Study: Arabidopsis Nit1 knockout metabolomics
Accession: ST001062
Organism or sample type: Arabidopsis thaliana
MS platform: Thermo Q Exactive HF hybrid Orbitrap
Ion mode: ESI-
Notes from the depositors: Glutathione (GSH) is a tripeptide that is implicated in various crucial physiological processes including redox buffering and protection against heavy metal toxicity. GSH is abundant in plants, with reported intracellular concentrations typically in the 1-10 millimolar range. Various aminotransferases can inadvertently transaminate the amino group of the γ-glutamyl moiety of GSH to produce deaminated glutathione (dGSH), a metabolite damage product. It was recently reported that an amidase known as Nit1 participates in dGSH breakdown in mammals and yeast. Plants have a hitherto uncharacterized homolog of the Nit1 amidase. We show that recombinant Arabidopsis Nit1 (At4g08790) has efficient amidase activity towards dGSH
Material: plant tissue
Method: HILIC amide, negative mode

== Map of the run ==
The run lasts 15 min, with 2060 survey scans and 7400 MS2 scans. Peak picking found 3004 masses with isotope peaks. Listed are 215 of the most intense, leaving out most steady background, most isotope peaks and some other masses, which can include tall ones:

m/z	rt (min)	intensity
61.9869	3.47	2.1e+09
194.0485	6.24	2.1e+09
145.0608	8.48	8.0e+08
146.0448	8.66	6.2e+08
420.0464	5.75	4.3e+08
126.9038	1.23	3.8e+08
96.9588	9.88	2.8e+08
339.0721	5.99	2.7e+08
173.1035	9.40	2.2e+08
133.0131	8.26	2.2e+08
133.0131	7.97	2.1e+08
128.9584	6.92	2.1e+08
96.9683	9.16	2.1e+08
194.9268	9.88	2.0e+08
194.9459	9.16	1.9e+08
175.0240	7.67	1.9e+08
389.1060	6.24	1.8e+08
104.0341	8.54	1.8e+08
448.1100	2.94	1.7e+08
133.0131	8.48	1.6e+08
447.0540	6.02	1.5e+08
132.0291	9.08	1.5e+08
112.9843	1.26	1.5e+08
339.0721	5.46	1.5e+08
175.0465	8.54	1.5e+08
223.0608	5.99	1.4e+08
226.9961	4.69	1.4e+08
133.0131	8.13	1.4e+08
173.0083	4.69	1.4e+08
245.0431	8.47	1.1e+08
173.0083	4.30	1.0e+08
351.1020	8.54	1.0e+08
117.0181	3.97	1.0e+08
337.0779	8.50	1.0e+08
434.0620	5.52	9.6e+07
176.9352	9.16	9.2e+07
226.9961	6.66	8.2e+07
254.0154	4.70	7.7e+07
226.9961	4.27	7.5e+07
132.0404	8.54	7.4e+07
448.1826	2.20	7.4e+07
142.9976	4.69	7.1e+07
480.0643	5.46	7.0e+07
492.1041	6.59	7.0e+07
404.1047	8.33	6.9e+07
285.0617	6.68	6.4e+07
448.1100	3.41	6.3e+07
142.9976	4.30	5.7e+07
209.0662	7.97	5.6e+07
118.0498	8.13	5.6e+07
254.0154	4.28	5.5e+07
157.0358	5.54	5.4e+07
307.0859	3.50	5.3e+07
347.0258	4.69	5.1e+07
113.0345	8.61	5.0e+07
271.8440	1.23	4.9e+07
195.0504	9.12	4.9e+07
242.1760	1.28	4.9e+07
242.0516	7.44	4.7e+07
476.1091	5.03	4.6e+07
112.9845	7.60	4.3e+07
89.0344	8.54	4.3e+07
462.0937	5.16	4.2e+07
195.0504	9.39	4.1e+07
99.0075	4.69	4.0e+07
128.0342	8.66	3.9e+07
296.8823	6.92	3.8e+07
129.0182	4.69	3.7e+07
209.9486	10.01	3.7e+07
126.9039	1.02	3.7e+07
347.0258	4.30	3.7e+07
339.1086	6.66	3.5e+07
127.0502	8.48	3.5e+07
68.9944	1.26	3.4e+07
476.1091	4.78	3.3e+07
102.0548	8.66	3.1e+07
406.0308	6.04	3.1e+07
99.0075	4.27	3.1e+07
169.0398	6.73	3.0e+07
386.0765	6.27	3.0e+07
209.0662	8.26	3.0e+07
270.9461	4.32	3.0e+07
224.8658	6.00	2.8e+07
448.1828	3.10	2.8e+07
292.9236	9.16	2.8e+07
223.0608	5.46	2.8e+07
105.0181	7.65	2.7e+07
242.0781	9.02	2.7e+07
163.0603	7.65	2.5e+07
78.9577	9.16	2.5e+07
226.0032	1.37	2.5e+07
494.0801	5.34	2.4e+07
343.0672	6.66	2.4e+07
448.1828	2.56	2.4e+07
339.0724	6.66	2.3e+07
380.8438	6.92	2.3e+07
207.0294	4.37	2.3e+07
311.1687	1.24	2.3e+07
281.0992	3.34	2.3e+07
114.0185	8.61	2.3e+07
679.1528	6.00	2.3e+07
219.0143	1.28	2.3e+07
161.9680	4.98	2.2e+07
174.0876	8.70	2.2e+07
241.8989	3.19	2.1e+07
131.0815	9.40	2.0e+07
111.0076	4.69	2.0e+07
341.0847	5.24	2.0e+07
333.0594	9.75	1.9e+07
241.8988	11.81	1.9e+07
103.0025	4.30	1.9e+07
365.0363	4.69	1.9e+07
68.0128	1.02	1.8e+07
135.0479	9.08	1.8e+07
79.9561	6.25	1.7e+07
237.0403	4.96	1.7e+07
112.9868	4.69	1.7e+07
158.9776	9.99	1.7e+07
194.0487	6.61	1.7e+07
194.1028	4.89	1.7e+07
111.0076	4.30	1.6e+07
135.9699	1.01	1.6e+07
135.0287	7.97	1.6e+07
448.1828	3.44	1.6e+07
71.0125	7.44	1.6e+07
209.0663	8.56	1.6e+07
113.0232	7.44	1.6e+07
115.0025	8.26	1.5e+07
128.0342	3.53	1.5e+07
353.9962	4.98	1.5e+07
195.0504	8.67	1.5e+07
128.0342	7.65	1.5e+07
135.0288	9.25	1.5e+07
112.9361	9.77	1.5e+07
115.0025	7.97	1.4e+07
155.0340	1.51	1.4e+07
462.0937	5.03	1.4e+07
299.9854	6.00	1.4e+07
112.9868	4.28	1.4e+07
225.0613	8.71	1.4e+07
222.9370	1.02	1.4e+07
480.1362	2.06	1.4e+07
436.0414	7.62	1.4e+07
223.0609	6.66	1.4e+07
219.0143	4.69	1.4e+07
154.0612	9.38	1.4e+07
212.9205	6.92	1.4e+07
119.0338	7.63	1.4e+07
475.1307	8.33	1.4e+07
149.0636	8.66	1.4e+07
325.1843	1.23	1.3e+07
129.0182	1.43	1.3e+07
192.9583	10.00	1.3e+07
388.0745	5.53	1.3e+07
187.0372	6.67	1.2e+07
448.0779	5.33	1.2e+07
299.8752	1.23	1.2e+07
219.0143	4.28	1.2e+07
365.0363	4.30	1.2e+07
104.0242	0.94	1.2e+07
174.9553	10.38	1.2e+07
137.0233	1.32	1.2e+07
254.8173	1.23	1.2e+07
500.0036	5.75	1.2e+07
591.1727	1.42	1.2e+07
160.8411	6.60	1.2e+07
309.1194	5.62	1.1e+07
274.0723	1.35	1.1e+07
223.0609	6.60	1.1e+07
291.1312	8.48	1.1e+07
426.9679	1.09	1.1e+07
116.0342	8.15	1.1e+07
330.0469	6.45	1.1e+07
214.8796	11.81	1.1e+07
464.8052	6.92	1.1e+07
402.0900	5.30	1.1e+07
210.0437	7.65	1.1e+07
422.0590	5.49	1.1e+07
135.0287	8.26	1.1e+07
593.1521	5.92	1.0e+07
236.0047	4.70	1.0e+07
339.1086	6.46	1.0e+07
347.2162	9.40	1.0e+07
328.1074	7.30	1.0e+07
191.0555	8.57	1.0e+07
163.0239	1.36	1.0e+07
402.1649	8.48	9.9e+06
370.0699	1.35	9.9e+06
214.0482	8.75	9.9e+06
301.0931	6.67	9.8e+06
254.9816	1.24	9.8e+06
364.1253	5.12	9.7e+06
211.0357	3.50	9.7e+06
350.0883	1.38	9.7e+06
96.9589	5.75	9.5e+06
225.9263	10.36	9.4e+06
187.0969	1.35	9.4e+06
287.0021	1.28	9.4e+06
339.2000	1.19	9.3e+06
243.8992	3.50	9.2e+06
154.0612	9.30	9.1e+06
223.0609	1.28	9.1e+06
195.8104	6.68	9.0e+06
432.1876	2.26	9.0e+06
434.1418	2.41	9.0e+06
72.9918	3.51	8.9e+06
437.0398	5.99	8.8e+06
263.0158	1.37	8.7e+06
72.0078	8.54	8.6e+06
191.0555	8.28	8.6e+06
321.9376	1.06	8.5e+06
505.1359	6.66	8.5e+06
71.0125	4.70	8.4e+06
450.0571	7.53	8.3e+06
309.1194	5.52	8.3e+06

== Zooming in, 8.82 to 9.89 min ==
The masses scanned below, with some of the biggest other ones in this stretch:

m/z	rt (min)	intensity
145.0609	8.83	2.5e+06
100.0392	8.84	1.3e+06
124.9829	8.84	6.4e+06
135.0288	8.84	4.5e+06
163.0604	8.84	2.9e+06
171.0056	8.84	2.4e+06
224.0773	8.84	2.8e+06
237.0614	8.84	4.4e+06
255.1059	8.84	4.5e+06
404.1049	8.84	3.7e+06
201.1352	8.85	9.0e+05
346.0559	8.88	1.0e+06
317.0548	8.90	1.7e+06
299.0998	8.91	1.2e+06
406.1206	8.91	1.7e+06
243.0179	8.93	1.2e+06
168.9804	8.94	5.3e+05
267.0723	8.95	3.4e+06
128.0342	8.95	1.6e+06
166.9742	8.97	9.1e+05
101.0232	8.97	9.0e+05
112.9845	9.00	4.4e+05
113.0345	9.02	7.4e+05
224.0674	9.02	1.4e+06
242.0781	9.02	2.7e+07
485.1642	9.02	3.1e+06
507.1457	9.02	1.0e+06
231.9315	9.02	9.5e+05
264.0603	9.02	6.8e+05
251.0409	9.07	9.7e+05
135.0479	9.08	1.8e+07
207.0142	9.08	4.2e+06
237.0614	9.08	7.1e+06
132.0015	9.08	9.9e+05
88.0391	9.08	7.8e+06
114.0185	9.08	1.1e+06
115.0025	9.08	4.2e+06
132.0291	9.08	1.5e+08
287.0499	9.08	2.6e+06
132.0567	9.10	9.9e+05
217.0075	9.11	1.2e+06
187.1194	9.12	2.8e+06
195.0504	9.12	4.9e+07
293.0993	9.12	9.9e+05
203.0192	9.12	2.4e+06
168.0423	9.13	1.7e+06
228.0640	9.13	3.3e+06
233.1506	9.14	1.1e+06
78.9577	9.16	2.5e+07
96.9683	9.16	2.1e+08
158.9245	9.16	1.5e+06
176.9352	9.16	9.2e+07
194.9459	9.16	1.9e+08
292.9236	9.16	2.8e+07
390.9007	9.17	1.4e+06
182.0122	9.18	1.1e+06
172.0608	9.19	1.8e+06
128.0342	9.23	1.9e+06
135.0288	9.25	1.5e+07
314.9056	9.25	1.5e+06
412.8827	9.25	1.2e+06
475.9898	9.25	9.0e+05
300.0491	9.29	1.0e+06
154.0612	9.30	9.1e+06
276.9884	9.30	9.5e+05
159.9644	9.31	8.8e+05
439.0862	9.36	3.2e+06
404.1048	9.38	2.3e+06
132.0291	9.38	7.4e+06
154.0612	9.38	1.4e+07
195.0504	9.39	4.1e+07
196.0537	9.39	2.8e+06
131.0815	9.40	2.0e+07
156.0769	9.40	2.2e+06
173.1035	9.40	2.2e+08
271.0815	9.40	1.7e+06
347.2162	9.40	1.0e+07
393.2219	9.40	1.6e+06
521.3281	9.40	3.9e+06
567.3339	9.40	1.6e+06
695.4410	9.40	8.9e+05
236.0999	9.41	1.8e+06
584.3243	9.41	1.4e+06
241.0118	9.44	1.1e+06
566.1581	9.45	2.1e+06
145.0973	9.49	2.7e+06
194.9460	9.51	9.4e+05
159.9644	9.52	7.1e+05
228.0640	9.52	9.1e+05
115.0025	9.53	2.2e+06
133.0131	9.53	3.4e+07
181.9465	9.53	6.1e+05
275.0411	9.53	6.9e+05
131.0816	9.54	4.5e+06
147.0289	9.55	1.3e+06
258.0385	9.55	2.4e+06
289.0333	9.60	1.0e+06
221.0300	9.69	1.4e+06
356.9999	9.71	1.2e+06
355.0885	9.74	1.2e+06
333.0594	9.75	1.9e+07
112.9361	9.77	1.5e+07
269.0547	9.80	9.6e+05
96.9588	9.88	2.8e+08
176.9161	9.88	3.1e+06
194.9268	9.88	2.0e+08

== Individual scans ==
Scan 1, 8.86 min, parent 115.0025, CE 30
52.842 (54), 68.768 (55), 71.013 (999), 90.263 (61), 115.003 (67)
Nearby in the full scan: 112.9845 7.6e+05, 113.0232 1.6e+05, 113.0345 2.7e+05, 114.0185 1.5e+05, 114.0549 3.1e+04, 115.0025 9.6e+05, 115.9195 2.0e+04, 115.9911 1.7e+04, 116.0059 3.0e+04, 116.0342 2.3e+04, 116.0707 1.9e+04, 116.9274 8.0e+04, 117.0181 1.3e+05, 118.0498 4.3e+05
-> C4H3O4-; most likely C4H4O4 as [M-H]-. No structure assigned. This scan alone may not settle the call. (p = 0.75).
Ranked candidates for C4H4O4 [M-H]-:
Fumaric acid, O=C(O)C=CC(=O)O (0.29)
3-hydroxy-4-oxobut-2-enoic acid, O=CC(O)=CC(=O)O (0.03)
something else (0.68)
Peak formulas, by exact mass:
m/z 115.003 C4H3O4- (precursor)
m/z 71.013 C3H3O2- loss of CO2

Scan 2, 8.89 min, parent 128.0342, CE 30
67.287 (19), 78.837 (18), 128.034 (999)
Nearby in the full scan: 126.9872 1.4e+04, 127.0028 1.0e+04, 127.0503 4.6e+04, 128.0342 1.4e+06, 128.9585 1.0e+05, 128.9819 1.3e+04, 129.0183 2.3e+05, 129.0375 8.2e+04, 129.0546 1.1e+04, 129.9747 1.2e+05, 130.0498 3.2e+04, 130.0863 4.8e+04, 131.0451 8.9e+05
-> Composition C5H6NO3-; not identified further. This scan alone may not settle the call.

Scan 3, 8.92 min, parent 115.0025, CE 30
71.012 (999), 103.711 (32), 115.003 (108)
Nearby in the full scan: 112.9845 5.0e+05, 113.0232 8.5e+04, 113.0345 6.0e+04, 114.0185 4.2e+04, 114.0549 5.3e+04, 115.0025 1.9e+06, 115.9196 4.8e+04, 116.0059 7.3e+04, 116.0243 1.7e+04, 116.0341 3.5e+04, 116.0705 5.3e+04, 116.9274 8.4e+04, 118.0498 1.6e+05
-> C4H3O4-; most likely C4H4O4 as [M-H]-. No structure assigned. This scan alone may not settle the call. (p = 0.79).
Ranked candidates for C4H4O4 [M-H]-:
Fumaric acid, O=C(O)C=CC(=O)O (0.33)
3-hydroxy-4-oxobut-2-enoic acid, O=CC(O)=CC(=O)O (0.03)
2-methyl-3-oxooxirane-2-carboxylic acid, CC1(C(=O)O)OC1=O (0.03)
something else (0.61)
Peak formulas, by exact mass:
m/z 115.003 C4H3O4- (precursor)
m/z 71.012 C3H3O2- loss of CO2

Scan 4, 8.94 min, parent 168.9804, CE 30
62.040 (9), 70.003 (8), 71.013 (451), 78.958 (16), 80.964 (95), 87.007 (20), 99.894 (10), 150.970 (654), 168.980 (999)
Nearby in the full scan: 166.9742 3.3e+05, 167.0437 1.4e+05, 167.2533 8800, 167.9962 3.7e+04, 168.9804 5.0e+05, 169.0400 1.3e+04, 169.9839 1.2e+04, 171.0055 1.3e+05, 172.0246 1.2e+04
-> [M-H]- of C3H6O6S, probably 3-sulfolactic acid, O=C(O)C(O)CS(=O)(=O)O. (p = 0.77).
Ranked candidates for C3H6O6S [M-H]-:
3-sulfolactic acid, O=C(O)C(O)CS(=O)(=O)O (0.77)
something else (0.23)
Peak formulas, by exact mass:
m/z 168.980 C3H5O6S- (precursor)
m/z 150.970 C3H3O5S- loss of H2O
m/z 80.964 HO3S- loss of C3H4O3
m/z 71.013 C3H3O2- loss of H2O4S

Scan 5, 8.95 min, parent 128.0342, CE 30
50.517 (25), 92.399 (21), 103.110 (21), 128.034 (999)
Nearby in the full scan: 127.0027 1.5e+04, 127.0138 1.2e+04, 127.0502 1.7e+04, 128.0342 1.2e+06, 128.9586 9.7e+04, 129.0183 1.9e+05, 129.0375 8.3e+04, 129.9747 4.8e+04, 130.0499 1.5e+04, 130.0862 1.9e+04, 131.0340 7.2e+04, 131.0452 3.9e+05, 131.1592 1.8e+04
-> Composition C5H6NO3-; not identified further. This scan alone may not settle the call.

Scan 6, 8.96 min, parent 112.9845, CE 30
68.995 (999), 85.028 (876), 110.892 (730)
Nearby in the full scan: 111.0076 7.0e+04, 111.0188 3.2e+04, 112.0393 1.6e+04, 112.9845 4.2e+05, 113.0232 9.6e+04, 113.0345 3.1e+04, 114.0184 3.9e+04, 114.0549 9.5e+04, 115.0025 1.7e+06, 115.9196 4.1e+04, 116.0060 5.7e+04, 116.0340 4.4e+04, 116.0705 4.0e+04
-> [M-H]- of C2HF3O2, probably Trifluoroacetic acid, O=C(O)C(F)(F)F.

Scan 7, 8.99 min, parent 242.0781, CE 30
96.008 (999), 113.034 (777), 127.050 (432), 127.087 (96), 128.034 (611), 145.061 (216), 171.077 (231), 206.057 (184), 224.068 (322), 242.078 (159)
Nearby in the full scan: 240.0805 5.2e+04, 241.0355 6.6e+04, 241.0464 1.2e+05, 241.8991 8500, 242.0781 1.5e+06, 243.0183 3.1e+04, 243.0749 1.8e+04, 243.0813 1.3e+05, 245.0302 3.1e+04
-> [M-H]- of C9H13N3O5, probably gamma-Glutamyl-beta-cyanoalanine, N#CCC(NC(=O)CCC(N)C(=O)O)C(=O)O. (p = 0.81).
Ranked candidates for C9H13N3O5 [M-H]-:
gamma-Glutamyl-beta-cyanoalanine, N#CCC(NC(=O)CCC(N)C(=O)O)C(=O)O (0.81)
something else (0.19)
Peak formulas, by exact mass:
m/z 242.078 C9H12N3O5- (precursor)
m/z 224.068 C9H10N3O4- loss of H2O
m/z 206.057 C9H8N3O3- loss of 2 H2O
m/z 171.077 C7H11N2O3- loss of C2HNO2
m/z 145.061 C5H9N2O3- loss of C4H3NO2
m/z 128.034 C5H6NO3- from *C(=O)CCC(N)C(=O)O
m/z 127.087 C6H11N2O-
m/z 127.050 C5H7N2O2-
m/z 113.034 C4H5N2O2- from *NC(CC#N)C(=O)O
m/z 96.008 C4H2NO2-

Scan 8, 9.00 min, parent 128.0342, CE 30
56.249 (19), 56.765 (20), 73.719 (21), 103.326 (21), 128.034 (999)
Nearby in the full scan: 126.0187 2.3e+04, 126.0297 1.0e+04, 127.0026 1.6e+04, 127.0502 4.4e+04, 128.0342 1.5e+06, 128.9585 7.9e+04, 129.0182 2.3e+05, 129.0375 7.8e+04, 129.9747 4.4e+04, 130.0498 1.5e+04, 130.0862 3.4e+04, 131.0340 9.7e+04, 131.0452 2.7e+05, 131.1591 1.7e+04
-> Best ion formula, uncertain: C5H6NO3-. This scan alone may not settle the call.

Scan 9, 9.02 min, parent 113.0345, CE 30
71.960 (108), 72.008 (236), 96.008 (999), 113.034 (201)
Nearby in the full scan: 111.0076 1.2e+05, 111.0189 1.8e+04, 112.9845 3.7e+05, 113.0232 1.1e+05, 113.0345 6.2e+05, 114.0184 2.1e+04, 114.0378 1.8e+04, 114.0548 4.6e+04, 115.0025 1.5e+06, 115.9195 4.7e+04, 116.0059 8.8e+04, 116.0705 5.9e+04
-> Appears at about the same time as scan 7, which has this ion among its fragments, so it may be a piece broken off in the ion source. Without that clue: Best ion formula, uncertain: C4H5N2O2-. (p = 0.52).
Ranked candidates for C4H6N2O2 [M-H]-:
3-Cyanoalanine, N#CCC(N)C(=O)O (0.34)
something else (0.66)
Peak formulas, by exact mass:
m/z 113.034 C4H5N2O2- (precursor)
m/z 96.008 C4H2NO2- loss of NH3
m/z 72.008 C2H2NO2- loss of C2H3N

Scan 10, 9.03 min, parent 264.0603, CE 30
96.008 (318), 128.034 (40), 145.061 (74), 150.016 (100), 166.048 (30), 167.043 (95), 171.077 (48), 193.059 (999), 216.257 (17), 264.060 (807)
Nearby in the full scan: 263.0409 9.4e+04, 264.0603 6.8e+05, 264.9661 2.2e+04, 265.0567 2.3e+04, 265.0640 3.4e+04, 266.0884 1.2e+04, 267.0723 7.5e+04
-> Elutes with scan 7, and together they fit one molecule, C9H13N3O5, as [M-H]- there and [M+Na-2H]- here. [M+Na-2H]- of C9H13N3O5, probably gamma-Glutamyl-beta-cyanoalanine, N#CCC(NC(=O)CCC(N)C(=O)O)C(=O)O. (p = 0.77). Class: Carboxylic acids and derivatives. Another ion of the same compound would help confirm this.
Peak formulas, by exact mass:
m/z 264.060 C9H11N3NaO5- (precursor)
m/z 171.077 C7H11N2O3- loss of C2NNaO2
m/z 150.016 C5H5NNaO3-
m/z 128.034 C5H6NO3- from *C(=O)CCC(N)C(=O)O
m/z 96.008 C4H2NO2-

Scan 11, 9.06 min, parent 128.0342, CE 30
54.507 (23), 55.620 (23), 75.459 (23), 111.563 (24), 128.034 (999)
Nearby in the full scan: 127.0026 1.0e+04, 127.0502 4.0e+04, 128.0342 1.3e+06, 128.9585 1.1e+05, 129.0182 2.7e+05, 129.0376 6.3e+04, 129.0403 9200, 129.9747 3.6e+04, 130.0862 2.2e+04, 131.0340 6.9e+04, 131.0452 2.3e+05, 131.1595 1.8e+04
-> Best ion formula, uncertain: C5H6NO3-. This scan alone may not settle the call.

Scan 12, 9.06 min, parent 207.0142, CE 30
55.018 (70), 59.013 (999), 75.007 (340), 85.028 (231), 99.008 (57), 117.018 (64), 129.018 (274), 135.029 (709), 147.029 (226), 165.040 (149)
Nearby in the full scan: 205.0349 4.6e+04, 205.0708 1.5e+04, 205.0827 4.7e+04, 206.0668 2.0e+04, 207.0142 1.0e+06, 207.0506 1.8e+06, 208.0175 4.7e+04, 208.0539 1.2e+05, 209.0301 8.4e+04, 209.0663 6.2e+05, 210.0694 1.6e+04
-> C6H7O8-; most likely C6H8O8 as [M-H]-. No structure assigned. (p = 0.83) The spectrum may be mixed.
Ranked candidates for C6H8O8 [M-H]-:
3,4-dihydroxy-2-oxalooxybutanoic acid, O=C(O)C(=O)OC(C(=O)O)C(O)CO (0.29)
something else (0.71)
Peak formulas, by exact mass:
m/z 135.029 C4H7O5- loss of C2O3
m/z 129.018 C5H5O4- loss of CH2O4
m/z 117.018 C4H5O4- loss of C2H2O4
m/z 99.008 C4H3O3-
m/z 85.028 C4H5O2-
m/z 75.007 C2H3O3-
m/z 59.013 C2H3O2-
m/z 55.018 C3H3O-

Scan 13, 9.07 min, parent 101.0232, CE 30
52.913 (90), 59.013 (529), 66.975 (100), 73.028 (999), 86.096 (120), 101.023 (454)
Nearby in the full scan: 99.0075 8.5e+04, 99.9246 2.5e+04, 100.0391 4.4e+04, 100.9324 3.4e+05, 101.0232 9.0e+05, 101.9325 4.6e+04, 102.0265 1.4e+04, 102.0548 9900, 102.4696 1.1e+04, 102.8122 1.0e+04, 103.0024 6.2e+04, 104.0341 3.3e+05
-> Best ion formula, uncertain: C4H5O3-. This scan alone may not settle the call. (p = 0.87).
Peak formulas, by exact mass:
m/z 101.023 C4H5O3- (precursor)
m/z 73.028 C3H5O2- loss of CO
m/z 59.013 C2H3O2- loss of C2H2O

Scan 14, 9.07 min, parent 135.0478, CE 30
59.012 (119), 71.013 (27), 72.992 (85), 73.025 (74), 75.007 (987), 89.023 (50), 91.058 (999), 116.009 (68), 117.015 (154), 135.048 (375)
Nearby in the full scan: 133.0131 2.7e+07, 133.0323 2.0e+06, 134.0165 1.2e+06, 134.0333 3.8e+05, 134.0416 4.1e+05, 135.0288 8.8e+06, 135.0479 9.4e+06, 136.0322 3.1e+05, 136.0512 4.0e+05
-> Neutral losses: CO2 to 91.058. Fragments with one fitting formula: 59.012 C2H3O2-. The spectrum may be mixed.

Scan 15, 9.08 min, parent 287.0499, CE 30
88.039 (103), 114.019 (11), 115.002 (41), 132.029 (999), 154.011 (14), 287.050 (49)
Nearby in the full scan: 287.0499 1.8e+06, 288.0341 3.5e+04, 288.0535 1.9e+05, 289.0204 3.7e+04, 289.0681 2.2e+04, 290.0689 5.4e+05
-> Candidate ion formulas, none certain: C10H11N2O8- 0.36. Fragments with one fitting formula: 88.039 C3H6NO2-.

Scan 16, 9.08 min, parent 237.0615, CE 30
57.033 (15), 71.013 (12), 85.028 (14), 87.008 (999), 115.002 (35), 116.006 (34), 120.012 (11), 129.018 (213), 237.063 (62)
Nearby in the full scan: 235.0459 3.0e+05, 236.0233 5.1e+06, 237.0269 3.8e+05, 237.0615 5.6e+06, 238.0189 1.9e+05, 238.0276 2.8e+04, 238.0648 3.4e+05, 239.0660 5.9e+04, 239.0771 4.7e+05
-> [M-H]- of C8H14O8; best candidate, uncertain: O=C(O)C(=O)CC(O)C(O)C(O)C(O)CO. (p = 0.52).
Ranked candidates for C8H14O8 [M-H]-:
O=C(O)C(=O)CC(O)C(O)C(O)C(O)CO (0.52)
3-Deoxy-manno-oct-2-ulosonic acid, O=C(O)C1(O)CC(O)C(O)C(C(O)CO)O1 (0.26)
something else (0.22)
Peak formulas, by exact mass:
m/z 129.018 C5H5O4-
m/z 87.008 C3H3O3-

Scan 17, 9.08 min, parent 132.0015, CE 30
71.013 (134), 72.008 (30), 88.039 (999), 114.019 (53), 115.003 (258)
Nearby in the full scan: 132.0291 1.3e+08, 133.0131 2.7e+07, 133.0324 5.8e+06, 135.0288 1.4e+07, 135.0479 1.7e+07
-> Unassigned. The spectrum may be mixed.

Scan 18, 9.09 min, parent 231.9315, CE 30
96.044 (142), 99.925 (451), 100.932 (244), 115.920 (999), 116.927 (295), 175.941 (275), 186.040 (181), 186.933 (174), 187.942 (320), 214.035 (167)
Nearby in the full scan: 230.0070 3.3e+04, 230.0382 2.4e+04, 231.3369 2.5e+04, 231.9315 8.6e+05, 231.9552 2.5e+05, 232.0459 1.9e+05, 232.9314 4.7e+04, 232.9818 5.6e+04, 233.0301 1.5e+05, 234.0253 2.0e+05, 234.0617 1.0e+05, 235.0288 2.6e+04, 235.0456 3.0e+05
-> Likely inorganic or metal-containing ion. (p = 0.80)

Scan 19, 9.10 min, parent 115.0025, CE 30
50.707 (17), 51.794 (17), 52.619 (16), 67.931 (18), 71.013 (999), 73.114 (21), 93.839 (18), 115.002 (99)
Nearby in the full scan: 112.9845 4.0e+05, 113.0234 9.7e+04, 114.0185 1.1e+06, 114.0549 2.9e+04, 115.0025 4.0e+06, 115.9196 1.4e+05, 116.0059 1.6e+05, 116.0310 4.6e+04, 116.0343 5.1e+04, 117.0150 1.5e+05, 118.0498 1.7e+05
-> C4H3O4-; most likely C4H4O4 as [M-H]-. No structure assigned. This scan alone may not settle the call. (p = 0.71).
Ranked candidates for C4H4O4 [M-H]-:
Fumaric acid, O=C(O)C=CC(=O)O (0.33)
3-hydroxy-4-oxobut-2-enoic acid, O=CC(O)=CC(=O)O (0.03)
something else (0.64)
Peak formulas, by exact mass:
m/z 115.002 C4H3O4- (precursor)
m/z 71.013 C3H3O2- loss of CO2

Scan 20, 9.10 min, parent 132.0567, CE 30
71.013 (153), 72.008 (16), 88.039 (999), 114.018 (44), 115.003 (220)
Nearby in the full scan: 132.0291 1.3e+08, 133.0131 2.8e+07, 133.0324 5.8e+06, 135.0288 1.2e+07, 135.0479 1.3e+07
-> Best ion formula, uncertain: C7H6N3-. Much of the strong signal is not assigned to this ion. The spectrum may be mixed.

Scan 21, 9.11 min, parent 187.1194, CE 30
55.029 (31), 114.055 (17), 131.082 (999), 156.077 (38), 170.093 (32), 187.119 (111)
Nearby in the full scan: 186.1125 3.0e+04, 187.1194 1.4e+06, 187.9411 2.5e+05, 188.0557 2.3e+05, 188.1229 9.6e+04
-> [M-H]- of C7H16N4O2, probably Targinine, CNC(=N)NCCCC(N)C(=O)O. (p = 0.86). Class: Carboxylic acids and derivatives.
Ranked candidates for C7H16N4O2 [M-H]-:
Targinine, CNC(=N)NCCCC(N)C(=O)O (0.86)
something else (0.14)
Peak formulas, by exact mass:
m/z 187.119 C7H15N4O2- (precursor)
m/z 131.082 C5H11N2O2- from *NCCCC(N)C(=O)O

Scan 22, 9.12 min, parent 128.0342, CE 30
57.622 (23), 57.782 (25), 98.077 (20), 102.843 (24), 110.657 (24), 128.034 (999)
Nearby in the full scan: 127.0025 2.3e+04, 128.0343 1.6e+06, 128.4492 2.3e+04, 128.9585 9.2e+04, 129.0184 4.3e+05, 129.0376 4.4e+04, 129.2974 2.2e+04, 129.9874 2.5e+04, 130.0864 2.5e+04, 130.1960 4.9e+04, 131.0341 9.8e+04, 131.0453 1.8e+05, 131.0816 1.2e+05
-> Composition C5H6NO3-; not identified further. This scan alone may not settle the call.

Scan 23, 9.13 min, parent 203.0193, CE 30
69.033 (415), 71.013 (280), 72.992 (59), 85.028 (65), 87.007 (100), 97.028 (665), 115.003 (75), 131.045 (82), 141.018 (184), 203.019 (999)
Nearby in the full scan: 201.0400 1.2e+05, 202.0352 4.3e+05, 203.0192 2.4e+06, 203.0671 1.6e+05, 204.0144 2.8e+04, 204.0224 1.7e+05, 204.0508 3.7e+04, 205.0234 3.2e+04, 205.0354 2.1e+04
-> [M-H]- of C7H8O7; best candidate, uncertain: Daucic acid, O=C(O)C1=CC(O)C(O)C(C(=O)O)O1. (p = 0.62).
Ranked candidates for C7H8O7 [M-H]-:
Daucic acid, O=C(O)C1=CC(O)C(O)C(C(=O)O)O1 (0.62)
O=C(O)CC(O)C1OC(=O)C(O)=C1O (0.04)
something else (0.34)
Peak formulas, by exact mass:
m/z 203.019 C7H7O7- (precursor)
m/z 141.018 C6H5O4- loss of CH2O3
m/z 115.003 C4H3O4- loss of C3H4O3
m/z 97.028 C5H5O2-
m/z 87.007 C3H3O3-
m/z 85.028 C4H5O2-
m/z 72.992 C2HO3-
m/z 71.013 C3H3O2-
m/z 69.033 C4H5O-

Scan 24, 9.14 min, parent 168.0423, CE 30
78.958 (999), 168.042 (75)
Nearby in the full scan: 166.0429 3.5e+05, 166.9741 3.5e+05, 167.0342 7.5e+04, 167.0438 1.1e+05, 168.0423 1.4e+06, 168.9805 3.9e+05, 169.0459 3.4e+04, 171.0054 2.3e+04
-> C4H11NO4P-; most likely C4H12NO4P as [M-H]-. No structure assigned. (p = 0.93). Class: Organic phosphoric acids and derivatives. This scan alone may not settle the call.
Ranked candidates for C4H12NO4P [M-H]-:
Demanyl phosphate, CN(C)CCOP(=O)(O)O (0.42)
2-(ethylamino)ethyl dihydrogen phosphate, CCNCCOP(=O)(O)O (0.08)
(2-amino-2-methylpropyl) dihydrogen phosphate, CC(C)(N)COP(=O)(O)O (0.03)
something else (0.47)
Peak formulas, by exact mass:
m/z 168.042 C4H11NO4P- (precursor)
m/z 78.958 O3P- loss of C4H11NO

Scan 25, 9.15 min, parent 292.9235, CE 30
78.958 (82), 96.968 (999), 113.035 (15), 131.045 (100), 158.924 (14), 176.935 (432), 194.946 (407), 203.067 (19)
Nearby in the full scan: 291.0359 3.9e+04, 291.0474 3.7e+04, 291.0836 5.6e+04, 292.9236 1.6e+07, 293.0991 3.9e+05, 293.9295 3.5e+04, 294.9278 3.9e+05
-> Likely inorganic or metal-containing ion. (p = 0.80)

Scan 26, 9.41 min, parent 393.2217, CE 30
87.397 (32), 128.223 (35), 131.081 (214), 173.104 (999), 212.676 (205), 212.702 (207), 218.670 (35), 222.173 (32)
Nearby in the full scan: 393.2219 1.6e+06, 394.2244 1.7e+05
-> Composition C13H29N8O6-; not identified further. Another ion of the same compound would help confirm this. (p = 0.98).
Peak formulas, by exact mass:
m/z 173.104 C6H13N4O2-
m/z 131.081 C5H11N2O2-

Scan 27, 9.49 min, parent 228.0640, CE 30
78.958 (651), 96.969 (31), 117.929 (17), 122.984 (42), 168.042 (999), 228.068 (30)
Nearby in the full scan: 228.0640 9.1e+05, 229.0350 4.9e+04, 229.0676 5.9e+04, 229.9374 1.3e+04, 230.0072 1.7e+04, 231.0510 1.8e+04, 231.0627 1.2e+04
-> [M+HCOO]- of C5H14NO4P, probably Phosphocholine, C[N+](C)(C)CCOP(=O)([O-])O. (p = 0.88).
Ranked candidates:
Phosphocholine, C[N+](C)(C)CCOP(=O)([O-])O as [M+HCOO]- (0.88)
Demanyl phosphate, CN(C)CCOP(=O)(O)O as [M+CH3COO]- (0.03)
something else (0.09)
Peak formulas, by exact mass:
m/z 168.042 C4H11NO4P- from *[N+](C)(C)CCOP(=O)([O-])O
m/z 122.984 C2H4O4P-
m/z 78.958 O3P- metaphosphate

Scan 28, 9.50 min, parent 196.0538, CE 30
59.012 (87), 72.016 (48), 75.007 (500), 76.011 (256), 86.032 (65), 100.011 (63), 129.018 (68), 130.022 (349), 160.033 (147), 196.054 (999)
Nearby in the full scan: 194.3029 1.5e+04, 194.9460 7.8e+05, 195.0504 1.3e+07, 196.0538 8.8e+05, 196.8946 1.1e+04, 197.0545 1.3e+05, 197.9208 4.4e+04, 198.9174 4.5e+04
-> Composition C6H11O7-; not identified further. The selected precursor is its M+1 isotope peak.

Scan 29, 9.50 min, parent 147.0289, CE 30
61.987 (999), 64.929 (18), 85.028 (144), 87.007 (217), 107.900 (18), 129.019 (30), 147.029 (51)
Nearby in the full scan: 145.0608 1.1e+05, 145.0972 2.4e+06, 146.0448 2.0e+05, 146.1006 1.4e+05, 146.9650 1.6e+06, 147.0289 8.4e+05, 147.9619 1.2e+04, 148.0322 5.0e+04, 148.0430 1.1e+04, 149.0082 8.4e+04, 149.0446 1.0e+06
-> Composition C5H7O5-; not identified further. This scan alone may not settle the call. Much of the strong signal is not assigned to this ion. The spectrum may be mixed.

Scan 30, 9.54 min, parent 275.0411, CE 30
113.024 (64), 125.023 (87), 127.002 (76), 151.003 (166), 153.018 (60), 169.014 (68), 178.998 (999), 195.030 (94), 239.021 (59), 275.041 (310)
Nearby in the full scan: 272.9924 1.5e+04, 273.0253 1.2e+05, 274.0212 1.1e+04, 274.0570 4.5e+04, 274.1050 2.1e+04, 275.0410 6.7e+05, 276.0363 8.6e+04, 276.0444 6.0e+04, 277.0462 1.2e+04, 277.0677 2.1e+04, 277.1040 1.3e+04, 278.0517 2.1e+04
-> Best ion formula, uncertain: C10H11O9-. (p = 0.66).
Peak formulas, by exact mass:
m/z 275.041 C10H11O9- (precursor)
m/z 195.030 C9H7O5- loss of CH4O4
m/z 169.014 C7H5O5-
m/z 153.018 C7H5O4-
m/z 127.002 C5H3O4-
m/z 125.023 C6H5O3-
m/z 113.024 C5H5O3-

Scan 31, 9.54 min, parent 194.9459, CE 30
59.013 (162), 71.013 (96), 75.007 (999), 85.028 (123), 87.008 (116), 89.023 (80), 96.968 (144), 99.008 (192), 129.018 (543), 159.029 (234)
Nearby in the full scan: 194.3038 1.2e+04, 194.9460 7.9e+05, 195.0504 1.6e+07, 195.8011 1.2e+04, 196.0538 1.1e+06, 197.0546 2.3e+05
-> Reads as salt cluster ion (C2H5O6PK-). This scan alone may not settle the call. (p = 0.95) The spectrum may be mixed.

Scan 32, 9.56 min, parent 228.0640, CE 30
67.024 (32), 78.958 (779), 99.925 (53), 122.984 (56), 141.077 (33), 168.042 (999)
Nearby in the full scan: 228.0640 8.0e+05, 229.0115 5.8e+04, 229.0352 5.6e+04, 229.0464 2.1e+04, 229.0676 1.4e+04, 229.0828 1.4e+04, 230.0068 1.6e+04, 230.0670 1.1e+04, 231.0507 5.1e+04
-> [M+HCOO]- of C5H14NO4P, probably Phosphocholine, C[N+](C)(C)CCOP(=O)([O-])O. (p = 0.88).
Ranked candidates:
Phosphocholine, C[N+](C)(C)CCOP(=O)([O-])O as [M+HCOO]- (0.88)
Demanyl phosphate, CN(C)CCOP(=O)(O)O as [M+CH3COO]- (0.03)
something else (0.09)
Peak formulas, by exact mass:
m/z 168.042 C4H11NO4P- from *[N+](C)(C)CCOP(=O)([O-])O
m/z 122.984 C2H4O4P-
m/z 78.958 O3P- metaphosphate

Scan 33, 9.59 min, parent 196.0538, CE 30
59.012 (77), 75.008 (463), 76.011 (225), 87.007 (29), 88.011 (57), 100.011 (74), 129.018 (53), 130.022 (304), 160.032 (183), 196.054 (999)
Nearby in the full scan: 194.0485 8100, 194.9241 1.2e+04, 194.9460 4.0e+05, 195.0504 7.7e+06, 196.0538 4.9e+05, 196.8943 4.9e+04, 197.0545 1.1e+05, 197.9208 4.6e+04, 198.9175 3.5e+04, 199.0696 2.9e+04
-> Composition C6H11O7-; not identified further. The selected precursor is its M+1 isotope peak.

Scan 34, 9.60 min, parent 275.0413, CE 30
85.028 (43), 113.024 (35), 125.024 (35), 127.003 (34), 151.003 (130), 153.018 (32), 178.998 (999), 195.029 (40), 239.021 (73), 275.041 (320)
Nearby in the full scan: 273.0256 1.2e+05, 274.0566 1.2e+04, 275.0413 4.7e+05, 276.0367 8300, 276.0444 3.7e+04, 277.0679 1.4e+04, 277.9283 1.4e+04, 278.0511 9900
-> Best ion formula, uncertain: C10H11O9-. (p = 0.66).
Peak formulas, by exact mass:
m/z 275.041 C10H11O9- (precursor)
m/z 85.028 C4H5O2-

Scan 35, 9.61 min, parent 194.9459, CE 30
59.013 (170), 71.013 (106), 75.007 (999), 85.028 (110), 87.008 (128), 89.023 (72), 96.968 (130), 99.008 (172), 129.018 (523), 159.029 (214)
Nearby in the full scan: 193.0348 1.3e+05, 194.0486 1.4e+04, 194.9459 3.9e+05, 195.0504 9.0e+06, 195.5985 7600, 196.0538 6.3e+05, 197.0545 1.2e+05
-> No confident match or formula. The spectrum may be mixed.

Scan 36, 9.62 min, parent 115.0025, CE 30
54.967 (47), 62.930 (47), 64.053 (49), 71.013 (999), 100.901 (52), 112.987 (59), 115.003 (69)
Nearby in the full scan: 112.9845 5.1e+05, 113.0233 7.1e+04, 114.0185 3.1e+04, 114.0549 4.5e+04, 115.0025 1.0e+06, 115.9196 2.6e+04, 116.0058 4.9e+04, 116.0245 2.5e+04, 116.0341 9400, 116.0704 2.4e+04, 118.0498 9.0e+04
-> Best ion formula, uncertain: C4H3O4-. Possibly formed in the source. (p = 0.82).
Peak formulas, by exact mass:
m/z 115.003 C4H3O4- (precursor)
m/z 71.013 C3H3O2- loss of CO2

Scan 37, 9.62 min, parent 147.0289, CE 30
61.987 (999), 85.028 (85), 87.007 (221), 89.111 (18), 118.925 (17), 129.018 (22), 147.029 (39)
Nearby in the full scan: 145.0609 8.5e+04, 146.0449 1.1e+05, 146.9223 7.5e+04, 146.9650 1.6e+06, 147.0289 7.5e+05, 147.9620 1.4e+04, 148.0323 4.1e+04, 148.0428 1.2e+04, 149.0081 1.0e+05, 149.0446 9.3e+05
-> Composition C5H7O5-; not identified further. Possibly formed in the source. Much of the strong signal is not assigned to this ion. The spectrum may be mixed.

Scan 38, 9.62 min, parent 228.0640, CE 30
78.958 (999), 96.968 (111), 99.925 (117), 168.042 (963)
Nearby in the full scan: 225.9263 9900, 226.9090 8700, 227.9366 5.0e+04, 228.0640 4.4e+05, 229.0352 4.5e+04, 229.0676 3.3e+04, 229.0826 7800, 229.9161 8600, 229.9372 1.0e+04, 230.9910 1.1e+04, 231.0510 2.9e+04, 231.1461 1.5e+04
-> [M+HCOO]- of C5H14NO4P, probably Phosphocholine, C[N+](C)(C)CCOP(=O)([O-])O. (p = 0.88).
Ranked candidates:
Phosphocholine, C[N+](C)(C)CCOP(=O)([O-])O as [M+HCOO]- (0.88)
Demanyl phosphate, CN(C)CCOP(=O)(O)O as [M+CH3COO]- (0.03)
something else (0.09)
Peak formulas, by exact mass:
m/z 168.042 C4H11NO4P- from *[N+](C)(C)CCOP(=O)([O-])O
m/z 96.968 H2O4P- dihydrogen phosphate
m/z 78.958 O3P- metaphosphate

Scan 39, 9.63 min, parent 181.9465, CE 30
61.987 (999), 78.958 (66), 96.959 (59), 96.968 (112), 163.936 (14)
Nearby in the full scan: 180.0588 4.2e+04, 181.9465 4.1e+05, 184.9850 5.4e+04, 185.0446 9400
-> Likely inorganic or metal-containing ion. (p = 0.80)

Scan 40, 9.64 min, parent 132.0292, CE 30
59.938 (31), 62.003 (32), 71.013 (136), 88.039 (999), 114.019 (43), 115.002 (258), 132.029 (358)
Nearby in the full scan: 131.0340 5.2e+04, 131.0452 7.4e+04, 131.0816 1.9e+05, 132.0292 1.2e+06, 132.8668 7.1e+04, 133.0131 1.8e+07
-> [M-H]- of C4H7NO4; best candidate, uncertain: Aspartic acid, NC(CC(=O)O)C(=O)O. (p = 0.55). Class: Carboxylic acids and derivatives.
Ranked candidates for C4H7NO4 [M-H]-:
Aspartic acid, NC(CC(=O)O)C(=O)O (0.55)
something else (0.45)
Peak formulas, by exact mass:
m/z 132.029 C4H6NO4- (precursor)
m/z 115.002 C4H3O4- loss of NH3
m/z 114.019 C4H4NO3- loss of H2O
m/z 88.039 C3H6NO2- loss of CO2
m/z 71.013 C3H3O2- loss of CH3NO2

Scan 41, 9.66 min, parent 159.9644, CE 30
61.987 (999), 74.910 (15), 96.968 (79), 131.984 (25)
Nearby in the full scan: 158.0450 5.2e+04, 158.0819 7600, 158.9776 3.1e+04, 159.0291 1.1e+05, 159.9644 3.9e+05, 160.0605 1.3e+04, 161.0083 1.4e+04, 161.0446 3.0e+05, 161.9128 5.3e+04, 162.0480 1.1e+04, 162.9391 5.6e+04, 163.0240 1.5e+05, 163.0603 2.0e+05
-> Reads as salt cluster ion (H3NO7P-). (p = 0.97)

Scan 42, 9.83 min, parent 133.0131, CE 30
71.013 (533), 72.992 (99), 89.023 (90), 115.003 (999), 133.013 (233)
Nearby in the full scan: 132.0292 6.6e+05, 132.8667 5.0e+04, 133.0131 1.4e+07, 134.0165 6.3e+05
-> Composition C4H5O5-; not identified further. (p = 0.92).
Peak formulas, by exact mass:
m/z 133.013 C4H5O5- (precursor)
m/z 115.003 C4H3O4- loss of H2O
m/z 89.023 C3H5O3- loss of CO2
m/z 72.992 C2HO3- loss of C2H4O2
m/z 71.013 C3H3O2- loss of CH2O3

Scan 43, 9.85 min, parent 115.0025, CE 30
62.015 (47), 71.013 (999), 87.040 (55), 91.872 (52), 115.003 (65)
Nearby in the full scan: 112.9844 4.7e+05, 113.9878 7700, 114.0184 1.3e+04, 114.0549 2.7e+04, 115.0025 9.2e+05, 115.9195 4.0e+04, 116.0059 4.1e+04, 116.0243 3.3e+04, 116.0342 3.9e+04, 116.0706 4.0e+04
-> Composition C4H3O4-; not identified further. Possibly formed in the source. (p = 0.92).
Peak formulas, by exact mass:
m/z 115.003 C4H3O4- (precursor)
m/z 71.013 C3H3O2- loss of CO2

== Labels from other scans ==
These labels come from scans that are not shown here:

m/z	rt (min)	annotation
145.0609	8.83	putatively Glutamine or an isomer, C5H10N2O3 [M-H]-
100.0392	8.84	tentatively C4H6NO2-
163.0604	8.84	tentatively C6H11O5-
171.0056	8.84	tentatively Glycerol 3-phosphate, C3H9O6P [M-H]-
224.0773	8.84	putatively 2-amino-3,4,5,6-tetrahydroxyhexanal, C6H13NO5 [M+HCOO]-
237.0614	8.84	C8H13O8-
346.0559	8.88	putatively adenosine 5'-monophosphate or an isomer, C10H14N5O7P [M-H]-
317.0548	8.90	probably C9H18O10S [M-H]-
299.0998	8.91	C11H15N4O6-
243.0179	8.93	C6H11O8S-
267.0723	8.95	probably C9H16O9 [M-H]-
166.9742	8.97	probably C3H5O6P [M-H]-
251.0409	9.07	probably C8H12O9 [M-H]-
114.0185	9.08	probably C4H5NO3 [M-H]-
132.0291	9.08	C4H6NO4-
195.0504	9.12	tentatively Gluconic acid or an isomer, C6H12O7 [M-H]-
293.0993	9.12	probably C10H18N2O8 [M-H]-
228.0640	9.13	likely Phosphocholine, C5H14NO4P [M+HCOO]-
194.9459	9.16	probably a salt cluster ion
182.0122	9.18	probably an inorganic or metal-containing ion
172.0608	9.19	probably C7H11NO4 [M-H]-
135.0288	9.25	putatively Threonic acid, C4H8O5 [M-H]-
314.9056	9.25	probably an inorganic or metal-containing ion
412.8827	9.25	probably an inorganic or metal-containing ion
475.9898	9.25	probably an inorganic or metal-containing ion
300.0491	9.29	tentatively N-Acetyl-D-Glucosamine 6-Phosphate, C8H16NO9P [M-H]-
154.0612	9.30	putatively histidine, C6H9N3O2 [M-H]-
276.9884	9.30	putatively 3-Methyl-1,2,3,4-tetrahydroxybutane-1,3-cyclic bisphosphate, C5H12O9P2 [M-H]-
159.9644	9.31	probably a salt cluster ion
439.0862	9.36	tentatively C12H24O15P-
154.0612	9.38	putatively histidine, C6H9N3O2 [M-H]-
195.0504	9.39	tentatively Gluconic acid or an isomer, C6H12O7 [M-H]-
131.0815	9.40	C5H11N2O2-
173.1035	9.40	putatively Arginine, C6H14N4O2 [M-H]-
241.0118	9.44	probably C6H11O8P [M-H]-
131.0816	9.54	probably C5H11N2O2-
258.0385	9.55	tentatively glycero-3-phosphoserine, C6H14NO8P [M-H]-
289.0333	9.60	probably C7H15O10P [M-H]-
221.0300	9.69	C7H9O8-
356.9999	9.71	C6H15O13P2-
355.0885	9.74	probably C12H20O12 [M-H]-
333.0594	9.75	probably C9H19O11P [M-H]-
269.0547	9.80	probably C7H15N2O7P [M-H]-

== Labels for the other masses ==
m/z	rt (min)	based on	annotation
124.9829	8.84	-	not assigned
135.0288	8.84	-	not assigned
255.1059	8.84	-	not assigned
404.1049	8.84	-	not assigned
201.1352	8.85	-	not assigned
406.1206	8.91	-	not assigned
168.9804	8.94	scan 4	likely 3-sulfolactic acid, C3H6O6S [M-H]-
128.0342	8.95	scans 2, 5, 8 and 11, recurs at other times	probably C5H6NO3- (perhaps background, or a peak's tail)
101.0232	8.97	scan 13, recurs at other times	tentatively C4H5O3- (perhaps background, or a peak's tail)
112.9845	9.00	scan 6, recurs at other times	likely Trifluoroacetic acid, C2HF3O2 [M-H]-, usually a lab contaminant (perhaps background, or a peak's tail)
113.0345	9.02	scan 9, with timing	C4H5N2O2-, probably an in-source fragment of the molecule that gives 242.0781 (likely gamma-Glutamyl-beta-cyanoalanine)
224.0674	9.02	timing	probably [M-H-H2O]- of the molecule that gives 242.0781 (likely gamma-Glutamyl-beta-cyanoalanine)
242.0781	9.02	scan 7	likely gamma-Glutamyl-beta-cyanoalanine, C9H13N3O5 [M-H]-
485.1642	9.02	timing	probably [2M-H]- of the molecule that gives 242.0781 (likely gamma-Glutamyl-beta-cyanoalanine)
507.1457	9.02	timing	probably [2M+Na-2H]- of the molecule that gives 242.0781 (likely gamma-Glutamyl-beta-cyanoalanine)
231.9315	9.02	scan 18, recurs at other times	probably an inorganic or metal-containing ion (perhaps background, or a peak's tail)
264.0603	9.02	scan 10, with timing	probably [M+Na-2H]- of the molecule that gives 242.0781 (likely gamma-Glutamyl-beta-cyanoalanine)
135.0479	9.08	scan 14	not assigned
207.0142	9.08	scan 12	probably C6H8O8 [M-H]- (the spectrum may be mixed)
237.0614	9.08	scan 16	tentatively O=C(O)C(=O)CC(O)C(O)C(O)C(O)CO, C8H14O8 [M-H]-
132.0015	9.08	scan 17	not assigned
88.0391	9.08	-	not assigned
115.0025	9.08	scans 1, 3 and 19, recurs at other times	probably C4H4O4 [M-H]- (perhaps background, or a peak's tail)
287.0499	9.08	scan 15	not assigned
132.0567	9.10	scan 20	tentatively C7H6N3- (the spectrum may be mixed)
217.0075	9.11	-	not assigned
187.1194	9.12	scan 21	likely Targinine, C7H16N4O2 [M-H]-
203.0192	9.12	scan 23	tentatively Daucic acid, C7H8O7 [M-H]-
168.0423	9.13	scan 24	probably C4H12NO4P [M-H]-
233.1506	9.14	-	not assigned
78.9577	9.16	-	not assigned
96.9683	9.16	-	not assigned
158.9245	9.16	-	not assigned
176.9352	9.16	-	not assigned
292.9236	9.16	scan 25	probably an inorganic or metal-containing ion
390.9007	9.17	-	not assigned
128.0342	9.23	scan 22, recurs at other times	probably C5H6NO3- (perhaps background, or a peak's tail)
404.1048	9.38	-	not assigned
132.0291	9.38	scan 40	tentatively Aspartic acid, C4H7NO4 [M-H]-
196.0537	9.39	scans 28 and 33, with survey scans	probably an isotope peak of 195.0504
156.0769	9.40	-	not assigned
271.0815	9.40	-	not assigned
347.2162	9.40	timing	probably [M-H]- of the molecule that gives 393.2219 (C12H28N8O4)
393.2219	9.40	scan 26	probably C13H29N8O6-, which with 347.2162 and 695.4410 fits [M+HCOO]- of C12H28N8O4
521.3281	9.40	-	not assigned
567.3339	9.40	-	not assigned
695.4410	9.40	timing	probably [2M-H]- of the molecule that gives 393.2219 (C12H28N8O4)
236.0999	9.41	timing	probably [M+NO3]- of the molecule that gives 173.1035 (putatively Arginine)
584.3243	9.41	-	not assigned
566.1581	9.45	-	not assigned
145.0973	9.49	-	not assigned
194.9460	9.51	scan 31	probably a salt cluster ion
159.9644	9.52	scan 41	probably a salt cluster ion
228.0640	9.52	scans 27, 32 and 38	likely Phosphocholine, C5H14NO4P [M+HCOO]-
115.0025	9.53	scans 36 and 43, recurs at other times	tentatively C4H3O4- (perhaps background, or a peak's tail)
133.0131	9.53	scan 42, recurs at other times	C4H5O5- (perhaps background, or a peak's tail)
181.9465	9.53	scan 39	probably an inorganic or metal-containing ion
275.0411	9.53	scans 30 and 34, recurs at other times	tentatively C10H11O9- (perhaps background, or a peak's tail)
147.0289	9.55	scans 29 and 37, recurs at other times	probably C5H7O5- (the spectrum may be mixed) (perhaps background, or a peak's tail)
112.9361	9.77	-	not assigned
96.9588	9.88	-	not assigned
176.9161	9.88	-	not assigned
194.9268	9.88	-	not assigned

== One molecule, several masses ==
- At 9.02 min, 6 masses probably come from one molecule, likely gamma-Glutamyl-beta-cyanoalanine (C9H13N3O5): 242.0781 [M-H]-, 264.0603 [M+Na-2H]-, 224.0674 [M-H-H2O]-, 485.1642 [2M-H]-, 507.1457 [2M+Na-2H]- and 113.0345 fragment.
- At 9.40 min, 2 masses probably come from one molecule, putatively Arginine (C6H14N4O2): 173.1035 [M-H]- and 236.0999 [M+NO3]-.
- At 9.40 min, 3 masses probably come from one molecule, C12H28N8O4: 393.2219 [M+HCOO]-, 347.2162 [M-H]- and 695.4410 [2M-H]-.